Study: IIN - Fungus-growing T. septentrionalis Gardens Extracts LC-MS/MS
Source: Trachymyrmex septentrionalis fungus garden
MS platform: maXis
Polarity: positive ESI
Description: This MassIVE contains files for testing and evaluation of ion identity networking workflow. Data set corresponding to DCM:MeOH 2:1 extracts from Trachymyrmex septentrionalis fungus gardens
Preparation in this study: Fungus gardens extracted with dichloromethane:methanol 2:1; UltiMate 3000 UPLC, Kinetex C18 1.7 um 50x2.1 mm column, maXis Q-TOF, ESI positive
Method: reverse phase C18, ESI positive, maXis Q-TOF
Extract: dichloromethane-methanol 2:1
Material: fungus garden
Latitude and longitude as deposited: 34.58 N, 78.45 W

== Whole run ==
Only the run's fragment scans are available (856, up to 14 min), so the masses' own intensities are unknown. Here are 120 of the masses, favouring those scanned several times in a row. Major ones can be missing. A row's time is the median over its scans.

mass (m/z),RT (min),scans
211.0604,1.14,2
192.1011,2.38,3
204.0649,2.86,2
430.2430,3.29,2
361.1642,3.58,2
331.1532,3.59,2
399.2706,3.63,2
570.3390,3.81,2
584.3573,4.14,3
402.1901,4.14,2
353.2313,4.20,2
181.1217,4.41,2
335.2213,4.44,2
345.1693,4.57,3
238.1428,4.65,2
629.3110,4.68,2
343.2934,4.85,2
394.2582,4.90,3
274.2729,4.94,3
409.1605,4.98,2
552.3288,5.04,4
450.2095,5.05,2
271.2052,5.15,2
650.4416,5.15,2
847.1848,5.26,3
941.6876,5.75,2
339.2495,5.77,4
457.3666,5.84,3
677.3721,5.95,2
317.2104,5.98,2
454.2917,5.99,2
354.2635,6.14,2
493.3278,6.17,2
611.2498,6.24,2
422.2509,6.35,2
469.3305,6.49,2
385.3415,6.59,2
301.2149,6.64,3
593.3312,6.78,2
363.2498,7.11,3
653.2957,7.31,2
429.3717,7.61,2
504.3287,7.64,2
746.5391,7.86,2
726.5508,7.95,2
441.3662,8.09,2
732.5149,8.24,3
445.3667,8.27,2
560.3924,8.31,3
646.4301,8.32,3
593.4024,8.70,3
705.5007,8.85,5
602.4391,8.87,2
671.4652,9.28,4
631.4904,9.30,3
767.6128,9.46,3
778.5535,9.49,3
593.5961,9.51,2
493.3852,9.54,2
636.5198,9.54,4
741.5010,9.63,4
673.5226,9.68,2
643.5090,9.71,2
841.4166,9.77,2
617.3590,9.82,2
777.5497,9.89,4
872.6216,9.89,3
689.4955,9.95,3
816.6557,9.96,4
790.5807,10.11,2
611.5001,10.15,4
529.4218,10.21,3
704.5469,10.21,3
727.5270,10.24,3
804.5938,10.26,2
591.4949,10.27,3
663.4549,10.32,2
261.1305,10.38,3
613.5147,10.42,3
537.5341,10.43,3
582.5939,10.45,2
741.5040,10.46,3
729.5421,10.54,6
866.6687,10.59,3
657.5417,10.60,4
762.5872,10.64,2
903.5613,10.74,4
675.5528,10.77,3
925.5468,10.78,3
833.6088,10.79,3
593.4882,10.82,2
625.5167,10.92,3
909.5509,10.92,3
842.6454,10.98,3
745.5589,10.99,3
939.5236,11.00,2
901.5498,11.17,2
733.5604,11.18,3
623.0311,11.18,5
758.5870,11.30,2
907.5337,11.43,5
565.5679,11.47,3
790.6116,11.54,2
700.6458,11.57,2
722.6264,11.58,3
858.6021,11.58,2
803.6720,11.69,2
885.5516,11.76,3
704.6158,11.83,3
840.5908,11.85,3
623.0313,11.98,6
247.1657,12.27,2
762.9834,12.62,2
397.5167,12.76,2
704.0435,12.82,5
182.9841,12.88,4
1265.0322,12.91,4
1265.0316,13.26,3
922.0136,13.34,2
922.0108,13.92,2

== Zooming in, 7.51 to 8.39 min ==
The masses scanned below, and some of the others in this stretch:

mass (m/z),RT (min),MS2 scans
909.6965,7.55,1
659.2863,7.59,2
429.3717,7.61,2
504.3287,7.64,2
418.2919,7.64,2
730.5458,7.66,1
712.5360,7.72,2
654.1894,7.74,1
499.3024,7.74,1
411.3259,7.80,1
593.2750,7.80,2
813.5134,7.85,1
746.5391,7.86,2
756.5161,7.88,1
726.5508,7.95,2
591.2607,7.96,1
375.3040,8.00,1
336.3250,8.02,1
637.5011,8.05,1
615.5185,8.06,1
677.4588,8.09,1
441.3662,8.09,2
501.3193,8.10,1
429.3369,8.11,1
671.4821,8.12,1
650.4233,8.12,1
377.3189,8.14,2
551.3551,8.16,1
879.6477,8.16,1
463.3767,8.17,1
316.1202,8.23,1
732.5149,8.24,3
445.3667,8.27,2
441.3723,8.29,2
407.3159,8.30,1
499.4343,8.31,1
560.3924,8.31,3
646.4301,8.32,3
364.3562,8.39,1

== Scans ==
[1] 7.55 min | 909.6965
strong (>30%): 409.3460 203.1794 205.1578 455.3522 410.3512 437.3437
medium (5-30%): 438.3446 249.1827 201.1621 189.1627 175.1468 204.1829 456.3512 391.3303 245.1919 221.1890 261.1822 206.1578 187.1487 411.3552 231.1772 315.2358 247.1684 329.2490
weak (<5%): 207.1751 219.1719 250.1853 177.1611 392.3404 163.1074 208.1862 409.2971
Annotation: Ion formula C60H93O6+; adduct and structure open.
Peaks: 175.1468 C13H19+ | 187.1487 C14H19+ | 189.1627 C14H21+ | 201.1621 C15H21+ | 203.1794 C15H23+ | 205.1578 C14H21O+ | 207.1751 C14H23O+ | 221.1890 C15H25O+ | 245.1919 C17H25O+ | 247.1684 C16H23O2+ | 249.1827 C16H25O2+ | 329.2490 C22H33O2+ | 409.2971 C24H41O5+ | 409.3460 C29H45O+ | 437.3437 C30H45O2+ | 455.3522 C30H47O3+

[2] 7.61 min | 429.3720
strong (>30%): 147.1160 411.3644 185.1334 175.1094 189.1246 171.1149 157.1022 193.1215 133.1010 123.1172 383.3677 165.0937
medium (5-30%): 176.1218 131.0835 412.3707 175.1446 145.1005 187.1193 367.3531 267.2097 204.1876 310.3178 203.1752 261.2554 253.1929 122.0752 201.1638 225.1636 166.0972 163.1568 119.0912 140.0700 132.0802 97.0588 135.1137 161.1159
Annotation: Ion formula C29H49O2+; adduct and structure open. Some main peaks are unassigned, so the spectrum may be mixed.

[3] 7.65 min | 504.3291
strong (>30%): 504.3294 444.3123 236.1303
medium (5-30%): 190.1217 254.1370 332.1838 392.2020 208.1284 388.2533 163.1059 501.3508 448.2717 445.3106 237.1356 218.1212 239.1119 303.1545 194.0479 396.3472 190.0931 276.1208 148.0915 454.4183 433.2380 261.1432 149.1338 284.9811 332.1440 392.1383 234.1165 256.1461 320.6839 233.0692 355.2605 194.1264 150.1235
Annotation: Ion formula C27H47NNaO6+; adduct and structure open. This scan alone may not settle the call.

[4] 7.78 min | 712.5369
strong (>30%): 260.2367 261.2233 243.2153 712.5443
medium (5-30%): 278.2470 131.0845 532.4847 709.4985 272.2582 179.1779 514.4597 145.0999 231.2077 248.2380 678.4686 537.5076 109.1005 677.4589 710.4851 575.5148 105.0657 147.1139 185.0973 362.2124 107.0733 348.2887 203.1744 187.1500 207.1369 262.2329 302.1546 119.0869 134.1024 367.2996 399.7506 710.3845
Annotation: Ion formula probably C40H74NO9+.
Peaks: 109.1005 C8H13+ | 131.0845 C10H11+ | 145.0999 C11H13+ | 179.1779 C13H23+ | 185.0973 C13H13O+ | 207.1369 C13H19O2+ | 248.2380 C17H30N+ | 260.2367 C18H30N+ | 261.2233 C18H29O+ | 272.2582 C16H34NO2+ | 278.2470 C18H32NO+ | 302.1546 C21H20NO+ | 348.2887 C22H38NO2+ | 362.2124 C24H28NO2+ | 367.2996 C26H39O+ | 514.4597 C34H60NO2+

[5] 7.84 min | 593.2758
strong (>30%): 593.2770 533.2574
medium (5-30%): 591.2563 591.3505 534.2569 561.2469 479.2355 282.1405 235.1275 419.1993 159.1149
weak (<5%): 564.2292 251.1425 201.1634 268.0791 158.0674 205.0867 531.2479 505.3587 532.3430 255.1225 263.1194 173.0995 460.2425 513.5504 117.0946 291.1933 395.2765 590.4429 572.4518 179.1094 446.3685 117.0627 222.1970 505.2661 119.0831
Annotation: Ion formula probably C35H37N4O5+.
Peaks: 201.1634 C15H21+ | 205.0867 C12H13O3+ | 222.1970 C13H24N3+ | 235.1275 C9H19N2O5+ | 251.1425 C18H19O+ | 263.1194 C17H15N2O+ | 533.2574 C33H33N4O3+ | 561.2469 C34H33N4O4+ | 593.2770 precursor

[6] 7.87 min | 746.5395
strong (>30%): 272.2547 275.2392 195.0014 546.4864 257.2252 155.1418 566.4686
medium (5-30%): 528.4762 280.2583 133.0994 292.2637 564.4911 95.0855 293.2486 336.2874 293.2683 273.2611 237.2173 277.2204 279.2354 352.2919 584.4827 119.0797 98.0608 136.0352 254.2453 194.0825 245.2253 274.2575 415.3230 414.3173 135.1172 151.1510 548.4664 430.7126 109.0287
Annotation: Losses from the precursor: C6H10O5 to 584.4827. Small ions: 135.1172 C10H15+, 98.0608 C5H8NO+, 95.0855 C7H11+.

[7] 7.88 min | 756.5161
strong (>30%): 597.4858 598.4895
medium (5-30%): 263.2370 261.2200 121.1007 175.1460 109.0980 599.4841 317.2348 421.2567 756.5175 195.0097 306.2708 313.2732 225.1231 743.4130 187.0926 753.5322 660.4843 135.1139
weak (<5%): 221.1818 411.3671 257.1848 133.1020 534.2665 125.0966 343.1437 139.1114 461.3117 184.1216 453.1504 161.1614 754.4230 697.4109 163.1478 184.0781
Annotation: Ion formula probably C41H75NO9P+. Class: Glycerophospholipids.
Peaks: 121.1007 C9H13+ | 125.0966 C8H13O+ | 133.1020 C10H13+ | 139.1114 C9H15O+ | 163.1478 C12H19+ | 225.1231 C9H22O4P+ | 261.2200 C18H29O+ | 263.2370 C18H31O+ | 313.2732 C19H37O3+ | 343.1437 C20H24O3P+ | 421.2567 C24H37O6+ | 756.5175 precursor

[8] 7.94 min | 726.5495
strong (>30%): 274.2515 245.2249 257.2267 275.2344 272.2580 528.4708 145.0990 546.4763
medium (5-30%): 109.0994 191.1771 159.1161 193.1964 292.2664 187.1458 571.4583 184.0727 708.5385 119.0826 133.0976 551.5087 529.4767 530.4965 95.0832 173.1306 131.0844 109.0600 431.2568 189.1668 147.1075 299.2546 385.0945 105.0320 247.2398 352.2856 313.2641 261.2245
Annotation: Ion C41H76NO9+, likely [M+H]+ of C41H75NO9; structure open. Class: Sphingolipids.
Peaks: 131.0844 C10H11+ | 159.1161 C12H15+ | 193.1964 C14H25+ | 245.2249 C18H29+ | 247.2398 C18H31+ | 257.2267 C19H29+ | 272.2580 C16H34NO2+ | 274.2515 C19H32N+ | 275.2344 C19H31O+ | 352.2856 C21H38NO3+ | 530.4965 C35H64NO2+ | 546.4763 C31H64NO6+ | 571.4583 C33H63O7+ | 708.5385 C41H74NO8+

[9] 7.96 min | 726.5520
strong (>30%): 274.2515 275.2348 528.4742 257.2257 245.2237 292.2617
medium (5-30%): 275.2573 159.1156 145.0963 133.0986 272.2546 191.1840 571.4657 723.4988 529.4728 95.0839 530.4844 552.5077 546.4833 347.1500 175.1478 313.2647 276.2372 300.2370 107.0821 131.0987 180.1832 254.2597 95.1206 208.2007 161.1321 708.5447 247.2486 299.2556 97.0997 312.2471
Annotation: Ion C41H76NO9+, likely [M+H]+ of C41H75NO9; structure open. Class: Sphingolipids.
Peaks: 159.1156 C12H15+ | 161.1321 C12H17+ | 175.1478 C13H19+ | 257.2257 C19H29+ | 274.2515 C19H32N+ | 275.2348 C19H31O+ | 292.2617 C19H34NO+ | 299.2556 C18H35O3+ | 347.1500 C19H23O6+ | 529.4728 C39H61+ | 708.5447 C41H74NO8+

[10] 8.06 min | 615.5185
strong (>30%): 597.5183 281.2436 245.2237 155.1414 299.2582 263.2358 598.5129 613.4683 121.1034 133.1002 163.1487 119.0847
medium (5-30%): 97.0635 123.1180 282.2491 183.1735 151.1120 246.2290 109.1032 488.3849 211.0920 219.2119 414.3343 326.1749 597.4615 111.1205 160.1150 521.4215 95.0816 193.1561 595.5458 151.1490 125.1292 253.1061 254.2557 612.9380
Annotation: Small ions: 163.1487 C12H19+, 151.1490 C11H19+, 123.1180 C9H15+.

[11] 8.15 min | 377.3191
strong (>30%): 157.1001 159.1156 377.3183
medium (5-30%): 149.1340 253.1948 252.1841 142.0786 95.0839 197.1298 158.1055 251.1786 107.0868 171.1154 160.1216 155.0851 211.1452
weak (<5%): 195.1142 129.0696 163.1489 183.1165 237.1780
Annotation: Ion formula probably C28H41+.
Peaks: 107.0868 C8H11+ | 129.0696 C10H9+ | 155.0851 C12H11+ | 157.1001 C12H13+ | 159.1156 C12H15+ | 163.1489 C12H19+ | 171.1154 C13H15+ | 183.1165 C14H15+ | 251.1786 C19H23+ | 253.1948 C19H25+ | 377.3183 precursor

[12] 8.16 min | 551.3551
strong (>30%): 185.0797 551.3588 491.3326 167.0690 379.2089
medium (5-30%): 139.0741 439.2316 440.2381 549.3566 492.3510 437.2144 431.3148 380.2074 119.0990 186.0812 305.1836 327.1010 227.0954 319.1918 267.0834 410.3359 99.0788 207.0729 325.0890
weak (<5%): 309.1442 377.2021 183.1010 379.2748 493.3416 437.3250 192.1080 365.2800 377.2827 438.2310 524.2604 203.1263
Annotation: Ion C29H52NaO8+, likely [M+Na]+ of C29H52O8; structure open.
Peaks: 183.1010 C10H15O3+ | 203.1263 C10H19O4+ | 267.0834 C11H16NaO6+ | 325.0890 C13H18NaO8+ | 377.2827 C27H37O+ | 379.2089 C19H32NaO6+ | 437.2144 C21H34NaO8+ | 439.2316 C21H36NaO8+ | 491.3326 C27H48NaO6+ | 551.3588 precursor

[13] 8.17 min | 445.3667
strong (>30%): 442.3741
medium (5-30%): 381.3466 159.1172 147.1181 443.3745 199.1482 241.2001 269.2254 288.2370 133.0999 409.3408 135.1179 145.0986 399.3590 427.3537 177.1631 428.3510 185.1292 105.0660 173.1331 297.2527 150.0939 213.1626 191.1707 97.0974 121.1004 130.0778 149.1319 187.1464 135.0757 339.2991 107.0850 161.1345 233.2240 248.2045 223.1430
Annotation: Ion formula probably C29H49O3+. Some main peaks are unassigned, so the spectrum may be mixed.

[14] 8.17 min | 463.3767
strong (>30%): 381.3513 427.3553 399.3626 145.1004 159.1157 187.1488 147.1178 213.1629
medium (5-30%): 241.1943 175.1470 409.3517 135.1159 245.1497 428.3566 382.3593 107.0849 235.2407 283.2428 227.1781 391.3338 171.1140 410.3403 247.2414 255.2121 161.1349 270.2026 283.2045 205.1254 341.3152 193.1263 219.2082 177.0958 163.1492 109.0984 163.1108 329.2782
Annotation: Ion formula probably C29H51O4+. Class: Steroids and steroid derivatives.
Peaks: 107.0849 C8H11+ | 135.1159 C10H15+ | 145.1004 C11H13+ | 147.1178 C11H15+ | 159.1157 C12H15+ | 163.1108 C11H15O+ | 163.1492 C12H19+ | 175.1470 C13H19+ | 187.1488 C14H19+ | 213.1629 C16H21+ | 227.1781 C17H23+ | 235.2407 C17H31+ | 241.1943 C18H25+ | 247.2414 C18H31+ | 381.3513 C28H45+ | 391.3338 C29H43+ | 399.3626 C28H47O+ | 427.3553 C29H47O2+
Structure candidates for C29H50O4 [M+H]+, most likely first: CCC(C)(C)C(=O)CCC(C)C1CCC2C3C(O)CC4CC(O)CCC4(C)C3CC(O)C12C, p=14% | none of these, p=86%

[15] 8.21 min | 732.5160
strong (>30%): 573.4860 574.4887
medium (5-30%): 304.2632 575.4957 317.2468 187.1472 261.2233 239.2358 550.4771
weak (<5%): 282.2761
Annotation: Ion formula probably C39H75NO9P+.
Peaks: 187.1472 C14H19+ | 239.2358 C16H31O+ | 261.2233 C18H29O+ | 304.2632 C20H34NO+ | 317.2468 C21H33O2+ | 573.4860 C37H65O4+

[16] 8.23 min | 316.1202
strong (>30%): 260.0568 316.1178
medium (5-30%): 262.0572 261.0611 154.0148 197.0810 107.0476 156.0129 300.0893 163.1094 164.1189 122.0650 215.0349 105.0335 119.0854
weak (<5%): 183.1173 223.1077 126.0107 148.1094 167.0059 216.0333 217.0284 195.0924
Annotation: Losses from the precursor: C4H8 to 260.0568. Small ions: 119.0854 C9H11+. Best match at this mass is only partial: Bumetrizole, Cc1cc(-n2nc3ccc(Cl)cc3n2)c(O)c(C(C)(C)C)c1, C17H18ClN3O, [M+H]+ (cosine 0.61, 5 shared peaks).

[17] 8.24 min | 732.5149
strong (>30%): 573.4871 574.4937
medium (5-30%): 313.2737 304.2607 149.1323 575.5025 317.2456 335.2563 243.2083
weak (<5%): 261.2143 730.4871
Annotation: Ion formula probably C39H75NO9P+.
Peaks: 149.1323 C11H17+ | 313.2737 C19H37O3+ | 317.2456 C21H33O2+ | 335.2563 C21H35O3+ | 573.4871 C37H65O4+ | 574.4937 C33H69NO4P+ | 575.5025 C37H67O4+

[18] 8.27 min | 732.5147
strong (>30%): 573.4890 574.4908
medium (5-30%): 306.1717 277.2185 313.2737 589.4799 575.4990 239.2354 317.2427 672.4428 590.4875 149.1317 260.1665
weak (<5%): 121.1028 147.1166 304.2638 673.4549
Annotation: Ion C39H75NO9P+, likely [M+H]+ of C39H74NO9P; structure open.
Peaks: 147.1166 C11H15+ | 149.1317 C11H17+ | 239.2354 C16H31O+ | 260.1665 C16H22NO2+ | 304.2638 C20H34NO+ | 306.1717 C17H24NO4+ | 313.2737 C19H37O3+ | 573.4890 C37H65O4+ | 589.4799 C37H65O5+ | 590.4875 C33H69NO5P+

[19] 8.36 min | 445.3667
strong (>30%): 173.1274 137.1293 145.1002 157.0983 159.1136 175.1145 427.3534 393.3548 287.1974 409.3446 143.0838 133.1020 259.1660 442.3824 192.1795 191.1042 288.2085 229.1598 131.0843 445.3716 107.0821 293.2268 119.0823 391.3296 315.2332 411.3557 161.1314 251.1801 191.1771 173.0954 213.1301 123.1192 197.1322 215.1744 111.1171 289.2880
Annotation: Ion formula probably C29H49O3+. Some main peaks are unassigned, so the spectrum may be mixed.

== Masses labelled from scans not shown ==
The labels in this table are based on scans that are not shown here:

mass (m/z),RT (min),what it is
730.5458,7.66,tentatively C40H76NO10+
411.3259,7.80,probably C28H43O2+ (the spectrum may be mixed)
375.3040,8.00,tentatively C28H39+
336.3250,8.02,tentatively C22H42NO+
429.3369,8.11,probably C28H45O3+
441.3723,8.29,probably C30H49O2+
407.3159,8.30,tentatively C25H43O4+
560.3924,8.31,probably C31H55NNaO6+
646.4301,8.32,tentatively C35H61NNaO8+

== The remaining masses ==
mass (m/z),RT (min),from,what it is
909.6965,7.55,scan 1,C60H93O6+
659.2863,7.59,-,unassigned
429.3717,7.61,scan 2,probably C29H49O2+ (the spectrum may be mixed)
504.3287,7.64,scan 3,probably C27H47NNaO6+
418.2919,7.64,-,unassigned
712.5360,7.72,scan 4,tentatively C40H74NO9+
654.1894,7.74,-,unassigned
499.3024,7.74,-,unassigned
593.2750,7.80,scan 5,tentatively C35H37N4O5+
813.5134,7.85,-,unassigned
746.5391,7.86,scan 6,unassigned
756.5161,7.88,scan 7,tentatively C41H75NO9P+
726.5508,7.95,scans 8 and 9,probably C41H75NO9 [M+H]+
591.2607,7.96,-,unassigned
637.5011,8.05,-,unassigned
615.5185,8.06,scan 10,unassigned
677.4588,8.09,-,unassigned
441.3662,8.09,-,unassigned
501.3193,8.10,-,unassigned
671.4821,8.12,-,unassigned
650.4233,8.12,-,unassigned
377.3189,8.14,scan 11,tentatively C28H41+
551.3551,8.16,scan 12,probably C29H52O8 [M+Na]+
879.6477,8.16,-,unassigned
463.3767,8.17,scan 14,tentatively C29H51O4+
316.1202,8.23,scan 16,unassigned
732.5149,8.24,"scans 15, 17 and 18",probably C39H74NO9P [M+H]+
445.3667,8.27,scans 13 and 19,tentatively C29H49O3+ (the spectrum may be mixed)
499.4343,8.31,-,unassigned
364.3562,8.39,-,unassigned